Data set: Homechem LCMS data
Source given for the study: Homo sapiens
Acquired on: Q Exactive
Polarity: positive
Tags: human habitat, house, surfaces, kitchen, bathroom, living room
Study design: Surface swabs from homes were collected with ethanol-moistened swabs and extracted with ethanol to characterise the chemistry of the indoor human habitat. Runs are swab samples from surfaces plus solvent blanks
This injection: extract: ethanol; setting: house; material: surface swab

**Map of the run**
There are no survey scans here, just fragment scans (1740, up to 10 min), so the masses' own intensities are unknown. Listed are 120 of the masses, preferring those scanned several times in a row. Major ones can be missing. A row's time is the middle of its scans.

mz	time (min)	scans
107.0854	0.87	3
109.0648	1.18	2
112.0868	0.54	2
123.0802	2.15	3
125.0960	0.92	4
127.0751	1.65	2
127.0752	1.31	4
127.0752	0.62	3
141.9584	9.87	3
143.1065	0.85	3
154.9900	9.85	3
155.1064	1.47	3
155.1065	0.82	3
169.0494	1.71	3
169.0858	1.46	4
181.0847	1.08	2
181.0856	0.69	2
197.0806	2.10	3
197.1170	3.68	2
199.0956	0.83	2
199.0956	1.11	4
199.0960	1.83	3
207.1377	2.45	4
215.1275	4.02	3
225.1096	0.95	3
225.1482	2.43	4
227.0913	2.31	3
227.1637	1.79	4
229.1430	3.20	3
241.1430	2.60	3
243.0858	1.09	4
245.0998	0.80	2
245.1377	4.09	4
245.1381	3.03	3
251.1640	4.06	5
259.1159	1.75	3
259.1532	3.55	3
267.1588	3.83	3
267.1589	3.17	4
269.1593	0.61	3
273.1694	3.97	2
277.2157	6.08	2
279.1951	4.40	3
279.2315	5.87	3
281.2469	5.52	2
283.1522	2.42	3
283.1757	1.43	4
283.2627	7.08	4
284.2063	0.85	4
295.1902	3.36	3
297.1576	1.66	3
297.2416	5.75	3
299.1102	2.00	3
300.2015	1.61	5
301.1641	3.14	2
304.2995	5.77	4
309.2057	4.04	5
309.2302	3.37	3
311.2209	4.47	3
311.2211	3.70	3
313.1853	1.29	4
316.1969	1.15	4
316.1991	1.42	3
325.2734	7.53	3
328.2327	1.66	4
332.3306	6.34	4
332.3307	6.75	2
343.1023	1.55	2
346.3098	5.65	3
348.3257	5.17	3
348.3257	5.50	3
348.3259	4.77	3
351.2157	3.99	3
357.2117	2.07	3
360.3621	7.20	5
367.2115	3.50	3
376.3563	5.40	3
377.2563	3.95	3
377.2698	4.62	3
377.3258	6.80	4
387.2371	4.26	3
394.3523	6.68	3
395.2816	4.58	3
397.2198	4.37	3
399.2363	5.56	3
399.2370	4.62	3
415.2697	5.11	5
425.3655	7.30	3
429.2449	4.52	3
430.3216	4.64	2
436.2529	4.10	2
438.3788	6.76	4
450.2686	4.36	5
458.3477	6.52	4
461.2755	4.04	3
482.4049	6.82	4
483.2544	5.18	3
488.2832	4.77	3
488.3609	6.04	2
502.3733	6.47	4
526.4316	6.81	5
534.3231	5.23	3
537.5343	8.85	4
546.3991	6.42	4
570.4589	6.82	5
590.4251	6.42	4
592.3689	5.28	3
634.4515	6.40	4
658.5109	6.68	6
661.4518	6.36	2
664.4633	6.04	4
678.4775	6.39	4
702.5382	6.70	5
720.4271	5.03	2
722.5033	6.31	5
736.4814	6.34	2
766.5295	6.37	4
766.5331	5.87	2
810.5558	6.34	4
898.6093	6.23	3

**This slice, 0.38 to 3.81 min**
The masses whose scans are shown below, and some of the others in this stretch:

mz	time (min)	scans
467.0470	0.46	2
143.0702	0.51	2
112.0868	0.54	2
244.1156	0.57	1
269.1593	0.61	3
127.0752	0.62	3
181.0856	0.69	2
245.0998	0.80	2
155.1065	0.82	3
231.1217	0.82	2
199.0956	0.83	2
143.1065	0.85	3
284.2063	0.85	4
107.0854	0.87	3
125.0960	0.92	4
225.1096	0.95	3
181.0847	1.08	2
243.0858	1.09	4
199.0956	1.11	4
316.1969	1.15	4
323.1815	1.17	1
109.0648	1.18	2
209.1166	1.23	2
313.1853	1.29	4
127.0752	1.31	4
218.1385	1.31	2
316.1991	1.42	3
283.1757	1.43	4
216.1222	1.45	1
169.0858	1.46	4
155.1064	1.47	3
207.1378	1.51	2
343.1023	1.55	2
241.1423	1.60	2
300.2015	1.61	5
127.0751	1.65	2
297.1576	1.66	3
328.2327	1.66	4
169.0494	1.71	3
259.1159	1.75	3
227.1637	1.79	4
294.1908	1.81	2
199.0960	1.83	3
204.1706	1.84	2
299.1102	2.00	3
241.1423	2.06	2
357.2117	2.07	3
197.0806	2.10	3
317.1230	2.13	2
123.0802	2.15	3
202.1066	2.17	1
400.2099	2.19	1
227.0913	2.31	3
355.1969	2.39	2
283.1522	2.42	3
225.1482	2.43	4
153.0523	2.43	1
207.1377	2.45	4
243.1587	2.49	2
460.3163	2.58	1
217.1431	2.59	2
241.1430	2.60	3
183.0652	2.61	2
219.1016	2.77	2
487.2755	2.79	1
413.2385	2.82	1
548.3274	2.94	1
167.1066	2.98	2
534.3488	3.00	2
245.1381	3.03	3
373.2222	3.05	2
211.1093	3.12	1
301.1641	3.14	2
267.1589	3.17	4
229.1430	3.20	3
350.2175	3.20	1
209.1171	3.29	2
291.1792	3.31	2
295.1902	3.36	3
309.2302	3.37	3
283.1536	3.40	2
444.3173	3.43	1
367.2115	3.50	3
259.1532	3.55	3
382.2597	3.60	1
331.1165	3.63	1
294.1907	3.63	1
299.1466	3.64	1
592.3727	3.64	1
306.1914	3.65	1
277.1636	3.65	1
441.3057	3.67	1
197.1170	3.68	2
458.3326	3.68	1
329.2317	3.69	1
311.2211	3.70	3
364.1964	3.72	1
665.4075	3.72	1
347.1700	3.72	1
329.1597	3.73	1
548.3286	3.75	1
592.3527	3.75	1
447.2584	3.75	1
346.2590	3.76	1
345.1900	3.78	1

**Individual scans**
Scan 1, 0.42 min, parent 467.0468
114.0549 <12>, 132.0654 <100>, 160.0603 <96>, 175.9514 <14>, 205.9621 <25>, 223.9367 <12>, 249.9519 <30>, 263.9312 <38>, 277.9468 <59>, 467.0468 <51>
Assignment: Small ions: 160.0603 C6H10NO4+, 132.0654 C5H10NO3+, 114.0549 C5H8NO2+.

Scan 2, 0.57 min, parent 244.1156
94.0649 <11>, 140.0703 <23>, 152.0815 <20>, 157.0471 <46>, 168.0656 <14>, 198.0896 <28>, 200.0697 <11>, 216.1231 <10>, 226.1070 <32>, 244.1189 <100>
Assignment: Small ions: 168.0656 C8H10NO3+, 152.0815 C7H10N3O+, 140.0703 C7H10NO2+, 94.0649 C6H8N+.

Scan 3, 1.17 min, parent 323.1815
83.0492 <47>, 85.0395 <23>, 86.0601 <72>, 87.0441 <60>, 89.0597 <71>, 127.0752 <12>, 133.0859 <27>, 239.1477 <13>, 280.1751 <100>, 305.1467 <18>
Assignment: Ranked ion formulas (unconfirmed): C13H27N2O7+ 0.29. Mass differences fit HNCO to 280.1751. Small ions: 133.0859 C6H13O3+, 127.0752 C7H11O2+, 89.0597 C4H9O2+, 87.0441 C4H7O2+, 86.0601 C4H8NO+, 85.0395 C3H5N2O+, 83.0492 C5H7O+.

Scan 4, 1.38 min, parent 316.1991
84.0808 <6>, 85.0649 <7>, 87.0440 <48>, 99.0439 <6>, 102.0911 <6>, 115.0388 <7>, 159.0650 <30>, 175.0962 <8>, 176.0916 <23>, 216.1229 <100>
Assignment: Small ions: 115.0388 C5H7O3+, 102.0911 C5H12NO+, 99.0439 C5H7O2+, 87.0440 C4H7O2+, 85.0649 C5H9O+, 84.0808 C5H10N+.

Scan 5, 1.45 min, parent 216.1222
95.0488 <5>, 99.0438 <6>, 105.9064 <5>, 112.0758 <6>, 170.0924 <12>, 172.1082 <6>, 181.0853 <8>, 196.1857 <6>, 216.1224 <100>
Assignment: Tentative composition C10H18NO4+. A better scan would help confirm this.
Peak formulas, by exact mass:
- 216.1224 C10H18NO4+ (precursor)
- 181.0853 C10H13O3+ (loss of H2O + NH3)
- 112.0758 C6H10NO+
- 99.0438 C5H7O2+
- 95.0488 C6H7O+

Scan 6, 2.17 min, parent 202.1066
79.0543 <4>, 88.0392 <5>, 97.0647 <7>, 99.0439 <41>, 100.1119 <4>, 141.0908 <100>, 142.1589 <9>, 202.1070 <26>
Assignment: Tentative composition C9H16NO4+.
Peak formulas, by exact mass:
- 202.1070 C9H16NO4+ (precursor)
- 141.0908 C8H13O2+ (loss of CH3NO2)
- 99.0439 C5H7O2+
- 97.0647 C6H9O+
- 88.0392 C3H6NO2+

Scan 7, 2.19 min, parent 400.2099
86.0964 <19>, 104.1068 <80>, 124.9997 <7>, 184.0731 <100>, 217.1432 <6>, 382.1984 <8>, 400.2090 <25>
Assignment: Tentatively the lipid LPC 8:0;O (C16H34NO8P, [M+H]+).
Peak formulas, by exact mass:
- 400.2090 C16H35NO8P+ (precursor)
- 382.1984 C16H33NO7P+ (loss of H2O)
- 217.1432 C11H21O4+
- 184.0731 C5H15NO4P+
- 124.9997 C2H6O4P+
- 104.1068 C5H14NO+
- 86.0964 C5H12N+

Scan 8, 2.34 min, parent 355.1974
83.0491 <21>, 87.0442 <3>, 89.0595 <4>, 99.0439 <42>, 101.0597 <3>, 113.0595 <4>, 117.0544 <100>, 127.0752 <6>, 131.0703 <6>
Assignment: Small ions: 131.0703 C6H11O3+, 127.0752 C7H11O2+, 117.0544 C5H9O3+, 99.0439 C5H7O2+, 83.0491 C5H7O+.

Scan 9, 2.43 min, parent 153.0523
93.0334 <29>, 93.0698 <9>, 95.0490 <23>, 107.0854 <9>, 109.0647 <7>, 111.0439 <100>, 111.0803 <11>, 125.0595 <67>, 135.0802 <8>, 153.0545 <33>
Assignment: Tentative composition C6H10NaO3+.
Peak formulas, by exact mass:
- 111.0439 C6H7O2+
- 95.0490 C6H7O+
- 93.0334 C6H5O+

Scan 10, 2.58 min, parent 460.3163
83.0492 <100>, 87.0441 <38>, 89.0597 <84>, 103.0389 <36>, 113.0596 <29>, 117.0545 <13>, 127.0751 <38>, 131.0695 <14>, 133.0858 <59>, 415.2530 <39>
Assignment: Small ions: 133.0858 C6H13O3+, 127.0751 C7H11O2+, 117.0545 C5H9O3+, 113.0596 C6H9O2+, 103.0389 C4H7O3+, 89.0597 C4H9O2+, 87.0441 C4H7O2+, 83.0492 C5H7O+.

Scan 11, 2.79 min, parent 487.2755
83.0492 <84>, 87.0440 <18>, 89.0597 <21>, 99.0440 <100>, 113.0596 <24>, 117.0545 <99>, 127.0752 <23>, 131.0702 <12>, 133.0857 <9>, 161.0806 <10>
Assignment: Ranked ion formulas (unconfirmed): C21H43O12+ 0.52; C22H39N4O8+ 0.17. If right, neutral C21H42O12, [M+H]+. Under C21H43O12+: peaks explained: 161.0806 C7H13O4+, 133.0857 C6H13O3+, 131.0702 C6H11O3+, 127.0752 C7H11O2+, 117.0545 C5H9O3+, 113.0596 C6H9O2+, 99.0440 C5H7O2+, 89.0597 C4H9O2+, 87.0440 C4H7O2+, 83.0492 C5H7O+.

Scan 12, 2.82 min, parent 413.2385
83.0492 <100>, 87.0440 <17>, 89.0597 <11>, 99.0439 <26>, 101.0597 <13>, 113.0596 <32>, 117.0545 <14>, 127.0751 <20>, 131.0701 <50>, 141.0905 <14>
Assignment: Ranked ion formulas (unconfirmed): C18H37O10+ 0.64; C19H33N4O6+ 0.16. If right, neutral C18H36O10, [M+H]+. Under C18H37O10+: peaks explained: 141.0905 C8H13O2+, 131.0701 C6H11O3+, 127.0751 C7H11O2+, 117.0545 C5H9O3+, 113.0596 C6H9O2+, 101.0597 C5H9O2+, 99.0439 C5H7O2+, 89.0597 C4H9O2+, 87.0440 C4H7O2+, 83.0492 C5H7O+.

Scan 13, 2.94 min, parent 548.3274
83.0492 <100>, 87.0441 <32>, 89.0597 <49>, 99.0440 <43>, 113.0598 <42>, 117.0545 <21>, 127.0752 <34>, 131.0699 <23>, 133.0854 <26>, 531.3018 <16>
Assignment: Likely formula C23H46O13 ([M+NH4]+, ion C23H50NO13+). Likely class: Carboxylic acids and derivatives. A better scan would help confirm this.
Peak formulas, by exact mass:
- 531.3018 C23H47O13+ (loss of NH3)
- 133.0854 C6H13O3+
- 131.0699 C6H11O3+
- 127.0752 C7H11O2+
- 117.0545 C5H9O3+
- 113.0598 C6H9O2+
- 99.0440 C5H7O2+
- 89.0597 C4H9O2+
- 87.0441 C4H7O2+
- 83.0492 C5H7O+
Structure candidates for C23H46O13 [M+NH4]+, most likely first:
- 0.17 O=C(O)CCOCCOCCOCCOCCOCCOCCOCCOCCOCCOCCO
- 0.09 COC(=O)COCCOCCOCCOCCOCCOCCOCCOCCOCCOCCO
- 0.09 O=COCCOCCOCCOCCOCCOCCOCCOCCOCCOCCOCCO (in silico)
- 0.65 none of these

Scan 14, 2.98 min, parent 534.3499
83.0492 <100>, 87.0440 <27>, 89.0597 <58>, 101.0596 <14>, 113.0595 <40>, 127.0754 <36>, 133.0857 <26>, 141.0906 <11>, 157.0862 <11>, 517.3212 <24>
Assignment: Likely COCCOCCOCCOCCOCCOCCOCCOCCOCCOCCOCCO (C23H48O12, [M+NH4]+). Likely class: Organooxygen compounds. A better scan would help confirm this.
Peak formulas, by exact mass:
- 517.3212 C23H49O12+ (loss of NH3)
- 157.0862 C8H13O3+
- 141.0906 C8H13O2+
- 133.0857 C6H13O3+
- 127.0754 C7H11O2+
- 113.0595 C6H9O2+
- 101.0596 C5H9O2+
- 89.0597 C4H9O2+
- 87.0440 C4H7O2+
- 83.0492 C5H7O+
Structure candidates for C23H48O12 [M+NH4]+, most likely first:
- 0.71 COCCOCCOCCOCCOCCOCCOCCOCCOCCOCCOCCO
- 0.29 none of these

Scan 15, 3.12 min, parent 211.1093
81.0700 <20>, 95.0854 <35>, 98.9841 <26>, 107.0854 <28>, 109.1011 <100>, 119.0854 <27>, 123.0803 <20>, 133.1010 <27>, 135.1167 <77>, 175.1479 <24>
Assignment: Tentative composition C8H20O4P+. The call may need more than this one scan.
Peak formulas, by exact mass:
- 123.0803 C8H11O+
- 109.1011 C8H13+
- 107.0854 C8H11+
- 98.9841 H4O4P+
- 95.0854 C7H11+
- 81.0700 C6H9+

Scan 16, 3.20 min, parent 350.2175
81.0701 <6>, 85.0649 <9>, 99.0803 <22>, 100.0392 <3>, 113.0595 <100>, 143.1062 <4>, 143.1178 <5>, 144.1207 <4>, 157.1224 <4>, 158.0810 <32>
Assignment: Ranked ion formulas (unconfirmed): C16H32NO7+ 0.60. If right, neutral C16H28O7, [M+NH4]+. Under C16H32NO7+: fragments: 158.0810 C7H12NO3+, 157.1224 C9H17O2+, 143.1062 C8H15O2+, 113.0595 C6H9O2+, 99.0803 C6H11O+, 85.0649 C5H9O+, 81.0701 C6H9+.

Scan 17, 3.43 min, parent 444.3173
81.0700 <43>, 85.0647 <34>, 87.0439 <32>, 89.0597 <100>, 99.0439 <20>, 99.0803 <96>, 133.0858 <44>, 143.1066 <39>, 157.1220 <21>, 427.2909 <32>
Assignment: Tentative composition C20H46NO9+.
Peak formulas, by exact mass:
- 427.2909 C20H43O9+ (loss of NH3)
- 157.1220 C9H17O2+
- 143.1066 C8H15O2+
- 133.0858 C6H13O3+
- 99.0803 C6H11O+
- 99.0439 C5H7O2+
- 89.0597 C4H9O2+
- 87.0439 C4H7O2+
- 85.0647 C5H9O+
- 81.0700 C6H9+

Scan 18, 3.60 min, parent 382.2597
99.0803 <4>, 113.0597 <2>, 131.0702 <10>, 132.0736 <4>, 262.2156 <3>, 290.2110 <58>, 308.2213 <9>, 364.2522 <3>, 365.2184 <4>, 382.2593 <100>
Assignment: Tentative composition C21H36NO5+.
Peak formulas, by exact mass:
- 382.2593 C21H36NO5+ (precursor)
- 308.2213 C18H30NO3+ (loss of C3H6O2)
- 290.2110 C18H28NO2+ (loss of C3H8O3)
- 262.2156 C17H28NO+
- 131.0702 C6H11O3+
- 113.0597 C6H9O2+
- 99.0803 C6H11O+
Structure candidates for C21H35NO5 [M+H]+, most likely first:
- 0.11 2,3-dihydroxypropyl 4-(11-hydroxyundecylamino)benzoate, O=C(OCC(O)CO)c1ccc(NCCCCCCCCCCCO)cc1
- 0.89 none of these

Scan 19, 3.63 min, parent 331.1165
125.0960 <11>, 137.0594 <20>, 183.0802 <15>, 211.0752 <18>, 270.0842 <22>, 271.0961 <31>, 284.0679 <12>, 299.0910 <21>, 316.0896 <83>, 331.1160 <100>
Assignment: Likely formula C18H18O6 ([M+H]+, ion C18H19O6+).
Peak formulas, by exact mass:
- 331.1160 C18H19O6+ (precursor)
- 299.0910 C17H15O5+ (loss of CH4O)
- 284.0679 C16H12O5+•
- 271.0961 C16H15O4+ (loss of C2H4O2)
- 211.0752 C14H11O2+
- 183.0802 C13H11O+
- 137.0594 C8H9O2+

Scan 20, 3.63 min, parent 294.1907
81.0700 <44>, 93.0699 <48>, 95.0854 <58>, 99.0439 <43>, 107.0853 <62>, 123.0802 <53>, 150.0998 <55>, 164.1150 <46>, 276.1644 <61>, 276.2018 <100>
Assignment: Likely formula C13H24O6 ([M+NH4]+, ion C13H28NO6+).
Peak formulas, by exact mass:
- 123.0802 C8H11O+
- 107.0853 C8H11+
- 99.0439 C5H7O2+
- 95.0854 C7H11+
- 93.0699 C7H9+
- 81.0700 C6H9+

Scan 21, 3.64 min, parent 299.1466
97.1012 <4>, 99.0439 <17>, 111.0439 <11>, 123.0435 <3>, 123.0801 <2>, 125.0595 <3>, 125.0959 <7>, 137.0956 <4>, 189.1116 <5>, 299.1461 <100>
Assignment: Elutes with scan 20, and together they fit one molecule, C13H24O6, as [M+NH4]+ there and [M+Na]+ here. Without that clue: Small ions: 137.0956 C9H13O+, 123.0801 C8H11O+, 99.0439 C5H7O2+, 97.1012 C7H13+.

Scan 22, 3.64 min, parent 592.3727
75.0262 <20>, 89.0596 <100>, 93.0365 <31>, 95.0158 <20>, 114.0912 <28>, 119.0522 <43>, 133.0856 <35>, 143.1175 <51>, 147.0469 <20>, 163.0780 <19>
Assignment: Small ions: 143.1175 C7H15N2O+, 133.0856 C6H13O3+, 114.0912 C6H12NO+, 89.0596 C4H9O2+.

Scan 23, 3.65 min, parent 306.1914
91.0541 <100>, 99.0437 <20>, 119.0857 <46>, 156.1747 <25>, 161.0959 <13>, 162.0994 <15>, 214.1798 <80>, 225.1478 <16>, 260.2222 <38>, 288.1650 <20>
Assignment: Ranked ion formulas (unconfirmed): C14H28NO6+ 0.38. Small ions: 156.1747 C10H22N+, 99.0437 C5H7O2+, 91.0541 C7H7+.

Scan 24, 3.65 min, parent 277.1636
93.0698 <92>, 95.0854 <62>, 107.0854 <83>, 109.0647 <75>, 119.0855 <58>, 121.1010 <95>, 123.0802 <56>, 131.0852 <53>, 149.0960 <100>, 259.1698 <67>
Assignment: Tentative composition C13H25O6+. Another ion of the same compound would help confirm this.
Peak formulas, by exact mass:
- 149.0960 C10H13O+
- 131.0852 C10H11+
- 123.0802 C8H11O+
- 121.1010 C9H13+
- 119.0855 C9H11+
- 109.0647 C7H9O+
- 107.0854 C8H11+
- 95.0854 C7H11+
- 93.0698 C7H9+

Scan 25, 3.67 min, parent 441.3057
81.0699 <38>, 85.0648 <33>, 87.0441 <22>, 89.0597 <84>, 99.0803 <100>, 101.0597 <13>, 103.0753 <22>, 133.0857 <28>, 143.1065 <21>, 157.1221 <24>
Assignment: Tentative composition C21H45O9+.
Peak formulas, by exact mass:
- 157.1221 C9H17O2+
- 143.1065 C8H15O2+
- 133.0857 C6H13O3+
- 103.0753 C5H11O2+
- 101.0597 C5H9O2+
- 99.0803 C6H11O+
- 89.0597 C4H9O2+
- 87.0441 C4H7O2+
- 85.0648 C5H9O+
- 81.0699 C6H9+

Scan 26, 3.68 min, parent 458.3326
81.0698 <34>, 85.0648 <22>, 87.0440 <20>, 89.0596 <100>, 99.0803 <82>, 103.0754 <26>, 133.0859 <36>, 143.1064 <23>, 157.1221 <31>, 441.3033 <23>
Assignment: Likely formula C21H44O9 ([M+NH4]+, ion C21H48NO9+). Likely class: Organooxygen compounds. A better scan would help confirm this.
Peak formulas, by exact mass:
- 157.1221 C9H17O2+
- 143.1064 C8H15O2+
- 133.0859 C6H13O3+
- 103.0754 C5H11O2+
- 99.0803 C6H11O+
- 89.0596 C4H9O2+
- 87.0440 C4H7O2+
- 85.0648 C5H9O+
- 81.0698 C6H9+

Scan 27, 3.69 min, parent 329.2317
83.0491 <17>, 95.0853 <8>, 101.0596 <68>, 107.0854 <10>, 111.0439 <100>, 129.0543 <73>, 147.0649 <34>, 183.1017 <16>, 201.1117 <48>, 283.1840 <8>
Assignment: Likely formula C18H32O5 ([M+H]+, ion C18H33O5+).
Peak formulas, by exact mass:
- 201.1117 C10H17O4+
- 183.1017 C10H15O3+
- 147.0649 C6H11O4+
- 129.0543 C6H9O3+
- 111.0439 C6H7O2+
- 107.0854 C8H11+
- 101.0596 C5H9O2+
- 95.0853 C7H11+
- 83.0491 C5H7O+

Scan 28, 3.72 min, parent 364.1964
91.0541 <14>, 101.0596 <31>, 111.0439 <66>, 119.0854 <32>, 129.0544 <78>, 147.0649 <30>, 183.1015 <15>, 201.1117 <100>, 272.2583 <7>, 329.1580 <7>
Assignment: [M+NH4]+ of C16H26O8; best candidate, uncertain: 6-[4-(5-carboxypentanoyloxy)butoxy]-6-oxohexanoic acid, O=C(O)CCCCC(=O)OCCCCOC(=O)CCCCC(=O)O. Likely class: Carboxylic acids and derivatives.
Peak formulas, by exact mass:
- 329.1580 C16H25O7+ (loss of H2O + NH3)
- 201.1117 C10H17O4+
- 183.1015 C10H15O3+
- 147.0649 C6H11O4+
- 129.0544 C6H9O3+
- 119.0854 C9H11+
- 111.0439 C6H7O2+
- 101.0596 C5H9O2+
- 91.0541 C7H7+
Structure candidates for C16H26O8 [M+NH4]+, most likely first:
- 0.62 6-[4-(5-carboxypentanoyloxy)butoxy]-6-oxohexanoic acid, O=C(O)CCCCC(=O)OCCCCOC(=O)CCCCC(=O)O
- 0.15 6-[3-(5-carboxypentanoyloxy)butoxy]-6-oxohexanoic acid, CC(CCOC(=O)CCCCC(=O)O)OC(=O)CCCCC(=O)O
- 0.23 none of these

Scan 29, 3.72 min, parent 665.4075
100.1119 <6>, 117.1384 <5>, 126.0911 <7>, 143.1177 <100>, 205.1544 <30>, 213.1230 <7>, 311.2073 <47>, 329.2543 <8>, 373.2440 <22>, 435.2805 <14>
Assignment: Tentative composition C29H57N6O11+.
Peak formulas, by exact mass:
- 435.2805 C19H39N4O7+
- 373.2440 C17H33N4O5+
- 329.2543 C16H33N4O3+
- 213.1230 C10H17N2O3+
- 205.1544 C9H21N2O3+
- 143.1177 C7H15N2O+
- 126.0911 C7H12NO+
- 117.1384 C6H17N2+
- 100.1119 C6H14N+

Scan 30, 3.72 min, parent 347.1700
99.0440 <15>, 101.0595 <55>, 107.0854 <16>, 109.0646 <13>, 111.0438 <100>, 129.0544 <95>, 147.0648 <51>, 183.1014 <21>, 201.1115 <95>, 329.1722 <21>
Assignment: Comes out with scan 28, and together they fit one molecule, C16H26O8, as [M+NH4]+ there and [M+H]+ here. The ion is then C16H27O8+.
Peak formulas, by exact mass:
- 201.1115 C10H17O4+
- 183.1014 C10H15O3+
- 147.0648 C6H11O4+
- 129.0544 C6H9O3+
- 111.0438 C6H7O2+
- 109.0646 C7H9O+
- 107.0854 C8H11+
- 101.0595 C5H9O2+
- 99.0440 C5H7O2+
Structure candidates for C16H26O8 [M+H]+, most likely first:
- 0.38 6-[4-(5-carboxypentanoyloxy)butoxy]-6-oxohexanoic acid, O=C(O)CCCCC(=O)OCCCCOC(=O)CCCCC(=O)O
- 0.12 6-[3-(5-carboxypentanoyloxy)butoxy]-6-oxohexanoic acid, CC(CCOC(=O)CCCCC(=O)O)OC(=O)CCCCC(=O)O
- 0.04 CC(COC(=O)CCCCC(=O)O)COC(=O)CCCCC(=O)O
- 0.46 none of these

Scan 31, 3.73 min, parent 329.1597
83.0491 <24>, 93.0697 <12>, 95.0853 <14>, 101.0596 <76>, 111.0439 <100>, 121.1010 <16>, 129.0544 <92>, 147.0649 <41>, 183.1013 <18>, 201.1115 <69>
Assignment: Appears at about the same time as scan 28, and the two masses fit one molecule, C16H26O8, as [M+NH4]+ there and [M+H-H2O]+ here. The ion is then C16H25O7+.
Peak formulas, by exact mass:
- 201.1115 C10H17O4+
- 183.1013 C10H15O3+
- 147.0649 C6H11O4+
- 129.0544 C6H9O3+
- 121.1010 C9H13+
- 111.0439 C6H7O2+
- 101.0596 C5H9O2+
- 95.0853 C7H11+
- 93.0697 C7H9+
- 83.0491 C5H7O+
Structure candidates for C16H26O8 [M+H-H2O]+, most likely first:
- 0.31 6-[4-(5-carboxypentanoyloxy)butoxy]-6-oxohexanoic acid, O=C(O)CCCCC(=O)OCCCCOC(=O)CCCCC(=O)O
- 0.12 6-[3-(5-carboxypentanoyloxy)butoxy]-6-oxohexanoic acid, CC(CCOC(=O)CCCCC(=O)O)OC(=O)CCCCC(=O)O
- 0.12 CC(COC(=O)CCCCC(=O)O)COC(=O)CCCCC(=O)O
- 0.45 none of these

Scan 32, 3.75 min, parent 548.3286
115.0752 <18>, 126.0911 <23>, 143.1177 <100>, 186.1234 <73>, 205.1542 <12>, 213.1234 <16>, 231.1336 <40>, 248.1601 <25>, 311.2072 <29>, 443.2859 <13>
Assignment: Likely formula C24H45N5O9 ([M+H]+, ion C24H46N5O9+). Likely class: Carboxylic acids and derivatives.
Peak formulas, by exact mass:
- 443.2859 C21H39N4O6+
- 248.1601 C10H22N3O4+
- 231.1336 C10H19N2O4+
- 213.1234 C10H17N2O3+
- 205.1542 C9H21N2O3+
- 186.1234 C8H16N3O2+
- 143.1177 C7H15N2O+
- 126.0911 C7H12NO+
- 115.0752 C6H11O2+

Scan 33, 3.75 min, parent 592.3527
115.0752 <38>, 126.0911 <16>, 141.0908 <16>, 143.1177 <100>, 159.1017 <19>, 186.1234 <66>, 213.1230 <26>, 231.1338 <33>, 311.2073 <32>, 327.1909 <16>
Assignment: Tentative composition C26H50N5O10+.
Peak formulas, by exact mass:
- 327.1909 C16H27N2O5+
- 231.1338 C10H19N2O4+
- 213.1230 C10H17N2O3+
- 186.1234 C8H16N3O2+
- 159.1017 C8H15O3+
- 143.1177 C7H15N2O+
- 141.0908 C8H13O2+
- 126.0911 C7H12NO+
- 115.0752 C6H11O2+

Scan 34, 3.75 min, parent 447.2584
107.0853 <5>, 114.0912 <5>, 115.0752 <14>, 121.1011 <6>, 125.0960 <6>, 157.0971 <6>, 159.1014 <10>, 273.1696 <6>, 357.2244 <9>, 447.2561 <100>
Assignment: Small ions: 159.1014 C8H15O3+, 157.0971 C7H13N2O2+, 121.1011 C9H13+, 115.0752 C6H11O2+, 114.0912 C6H12NO+, 107.0853 C8H11+.

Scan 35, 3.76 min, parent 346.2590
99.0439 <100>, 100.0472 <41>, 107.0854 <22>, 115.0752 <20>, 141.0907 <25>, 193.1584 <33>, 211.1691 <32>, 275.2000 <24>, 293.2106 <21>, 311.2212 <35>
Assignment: Likely formula C18H32O5 ([M+NH4]+, ion C18H36NO5+). A better scan would help confirm this.
Peak formulas, by exact mass:
- 311.2212 C18H31O4+ (loss of H2O + NH3)
- 293.2106 C18H29O3+ (loss of 2 H2O + NH3)
- 275.2000 C18H27O2+
- 211.1691 C13H23O2+
- 141.0907 C8H13O2+
- 115.0752 C6H11O2+
- 107.0854 C8H11+
- 99.0439 C5H7O2+

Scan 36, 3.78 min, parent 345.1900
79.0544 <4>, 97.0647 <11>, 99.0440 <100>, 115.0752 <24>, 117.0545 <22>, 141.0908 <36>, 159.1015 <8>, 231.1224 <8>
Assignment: Tentative composition C17H29O7+.
Peak formulas, by exact mass:
- 231.1224 C11H19O5+
- 159.1015 C8H15O3+
- 141.0908 C8H13O2+
- 117.0545 C5H9O3+
- 115.0752 C6H11O2+
- 99.0440 C5H7O2+
- 97.0647 C6H9O+
Structure candidates for C17H28O7 [M+H]+, most likely first:
- 0.35 [6-oxo-6-(2-prop-2-enoyloxyethoxy)hexyl] 6-hydroxyhexanoate, C=CC(=O)OCCOC(=O)CCCCCOC(=O)CCCCCO
- 0.65 none of these

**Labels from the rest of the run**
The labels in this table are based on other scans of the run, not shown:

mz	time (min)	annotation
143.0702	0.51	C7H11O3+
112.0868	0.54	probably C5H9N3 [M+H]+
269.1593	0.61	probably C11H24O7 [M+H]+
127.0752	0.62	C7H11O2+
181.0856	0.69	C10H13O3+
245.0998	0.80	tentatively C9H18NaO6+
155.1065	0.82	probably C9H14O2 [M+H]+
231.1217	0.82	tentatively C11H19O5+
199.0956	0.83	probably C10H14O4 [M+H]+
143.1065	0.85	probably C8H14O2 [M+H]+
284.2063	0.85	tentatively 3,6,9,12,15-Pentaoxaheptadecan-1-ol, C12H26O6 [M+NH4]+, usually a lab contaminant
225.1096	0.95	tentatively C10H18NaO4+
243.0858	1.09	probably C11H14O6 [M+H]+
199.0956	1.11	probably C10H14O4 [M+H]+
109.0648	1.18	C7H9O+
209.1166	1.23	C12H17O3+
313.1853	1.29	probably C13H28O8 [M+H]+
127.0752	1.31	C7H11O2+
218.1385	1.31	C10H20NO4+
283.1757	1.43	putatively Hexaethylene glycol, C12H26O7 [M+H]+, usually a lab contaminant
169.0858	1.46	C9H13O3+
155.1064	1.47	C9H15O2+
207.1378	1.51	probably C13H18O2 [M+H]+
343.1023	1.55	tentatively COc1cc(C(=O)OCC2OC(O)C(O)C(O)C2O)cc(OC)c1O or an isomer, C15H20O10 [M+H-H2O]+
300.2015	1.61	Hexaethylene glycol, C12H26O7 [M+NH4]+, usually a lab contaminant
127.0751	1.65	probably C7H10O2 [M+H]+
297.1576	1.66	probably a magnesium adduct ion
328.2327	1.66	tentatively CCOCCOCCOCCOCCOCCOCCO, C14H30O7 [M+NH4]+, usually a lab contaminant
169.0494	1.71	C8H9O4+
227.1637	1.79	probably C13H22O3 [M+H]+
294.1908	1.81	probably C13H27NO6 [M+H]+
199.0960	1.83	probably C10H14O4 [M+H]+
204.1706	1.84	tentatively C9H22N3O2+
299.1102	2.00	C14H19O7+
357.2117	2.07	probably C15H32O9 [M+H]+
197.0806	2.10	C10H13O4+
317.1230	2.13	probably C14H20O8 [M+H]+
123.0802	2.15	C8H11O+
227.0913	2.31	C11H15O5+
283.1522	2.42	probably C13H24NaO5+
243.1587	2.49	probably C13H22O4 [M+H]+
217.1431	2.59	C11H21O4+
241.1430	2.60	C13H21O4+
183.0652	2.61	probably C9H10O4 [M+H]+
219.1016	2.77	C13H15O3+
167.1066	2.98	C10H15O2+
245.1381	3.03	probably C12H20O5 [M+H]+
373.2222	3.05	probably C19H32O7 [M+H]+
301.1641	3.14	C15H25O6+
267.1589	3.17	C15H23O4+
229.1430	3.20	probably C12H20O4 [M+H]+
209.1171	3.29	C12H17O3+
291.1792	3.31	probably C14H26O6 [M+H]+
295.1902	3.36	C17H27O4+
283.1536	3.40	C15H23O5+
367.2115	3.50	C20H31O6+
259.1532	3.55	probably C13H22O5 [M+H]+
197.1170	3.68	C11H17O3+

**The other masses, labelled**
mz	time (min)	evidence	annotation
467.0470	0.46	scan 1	unassigned
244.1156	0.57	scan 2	unassigned
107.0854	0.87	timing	probably [M+H-2H2O]+ of the molecule that gives 143.1065 (C8H14O2)
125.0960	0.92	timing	probably [M+H-H2O]+ of the molecule that gives 143.1065 (C8H14O2)
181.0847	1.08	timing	probably [M+H-H2O]+ of the molecule that gives 199.0956 (C10H14O4)
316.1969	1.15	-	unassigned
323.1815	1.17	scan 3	unassigned
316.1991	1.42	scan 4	unassigned
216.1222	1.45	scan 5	tentatively C10H18NO4+
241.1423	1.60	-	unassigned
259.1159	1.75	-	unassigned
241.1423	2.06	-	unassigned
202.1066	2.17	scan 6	tentatively C9H16NO4+
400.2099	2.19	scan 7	tentatively LPC 8:0;O, C16H34NO8P [M+H]+
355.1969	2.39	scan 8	unassigned
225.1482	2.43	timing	probably [M+H-H2O]+ of the molecule that gives 243.1587 (C13H22O4)
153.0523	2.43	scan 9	tentatively C6H10NaO3+
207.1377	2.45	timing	probably [M+H-2H2O]+ of the molecule that gives 243.1587 (C13H22O4)
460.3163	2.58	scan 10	unassigned
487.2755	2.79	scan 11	unassigned
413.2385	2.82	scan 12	unassigned
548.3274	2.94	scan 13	probably C23H46O13 [M+NH4]+
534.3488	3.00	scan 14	likely COCCOCCOCCOCCOCCOCCOCCOCCOCCOCCOCCO, C23H48O12 [M+NH4]+, usually a lab contaminant
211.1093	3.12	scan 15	tentatively C8H20O4P+
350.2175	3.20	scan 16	unassigned
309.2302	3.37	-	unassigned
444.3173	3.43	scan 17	tentatively C20H46NO9+
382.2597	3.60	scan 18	tentatively C21H36NO5+
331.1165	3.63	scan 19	probably C18H18O6 [M+H]+
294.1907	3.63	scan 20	probably C13H24O6 [M+NH4]+
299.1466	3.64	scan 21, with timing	probably [M+Na]+ of the molecule that gives 294.1907 (C13H24O6)
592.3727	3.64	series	probably an ethoxylated polymer, one of a series 44.026 Da apart in neutral mass
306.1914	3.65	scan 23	unassigned
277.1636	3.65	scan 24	tentatively C13H25O6+
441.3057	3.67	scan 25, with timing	probably [M+H]+ of the molecule that gives 458.3326 (C21H44O9)
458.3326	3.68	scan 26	probably C21H44O9 [M+NH4]+
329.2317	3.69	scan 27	probably C18H32O5 [M+H]+
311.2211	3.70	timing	probably [M+H-H2O]+ of the molecule that gives 346.2590 (C18H32O5)
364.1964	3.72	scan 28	tentatively 6-[4-(5-carboxypentanoyloxy)butoxy]-6-oxohexanoic acid, C16H26O8 [M+NH4]+, usually a lab contaminant
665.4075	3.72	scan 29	tentatively C29H57N6O11+
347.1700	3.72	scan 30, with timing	probably [M+H]+ of the molecule that gives 364.1964 (C16H26O8), usually a lab contaminant
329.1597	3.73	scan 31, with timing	probably [M+H-H2O]+ of the molecule that gives 364.1964 (C16H26O8), usually a lab contaminant
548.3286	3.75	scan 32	probably C24H45N5O9 [M+H]+
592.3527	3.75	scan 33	tentatively C26H50N5O10+
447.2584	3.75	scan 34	unassigned
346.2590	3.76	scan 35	probably C18H32O5 [M+NH4]+
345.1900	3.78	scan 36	tentatively C17H29O7+

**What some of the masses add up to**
- At 0.85 min, 3 masses probably come from one molecule, C8H14O2: 143.1065 [M+H]+, 125.0960 [M+H-H2O]+ and 107.0854 [M+H-2H2O]+.
- At 1.11 min, 2 masses probably come from one molecule, C10H14O4: 199.0956 [M+H]+ and 181.0847 [M+H-H2O]+.
- At 2.49 min, 3 masses probably come from one molecule, C13H22O4: 243.1587 [M+H]+, 225.1482 [M+H-H2O]+ and 207.1377 [M+H-2H2O]+.
- At 3.63 min, 2 masses probably come from one molecule, C13H24O6: 294.1907 [M+NH4]+ and 299.1466 [M+Na]+.
- At 3.68 min, 2 masses probably come from one molecule, C21H44O9: 458.3326 [M+NH4]+ and 441.3057 [M+H]+.
- At 3.72 min, 3 masses probably come from one molecule, tentatively 6-[4-(5-carboxypentanoyloxy)butoxy]-6-oxohexanoic acid (C16H26O8), usually a lab contaminant: 364.1964 [M+NH4]+, 347.1700 [M+H]+ and 329.1597 [M+H-H2O]+.
- At 3.76 min, 2 masses probably come from one molecule, C18H32O5: 346.2590 [M+NH4]+ and 311.2211 [M+H-H2O]+.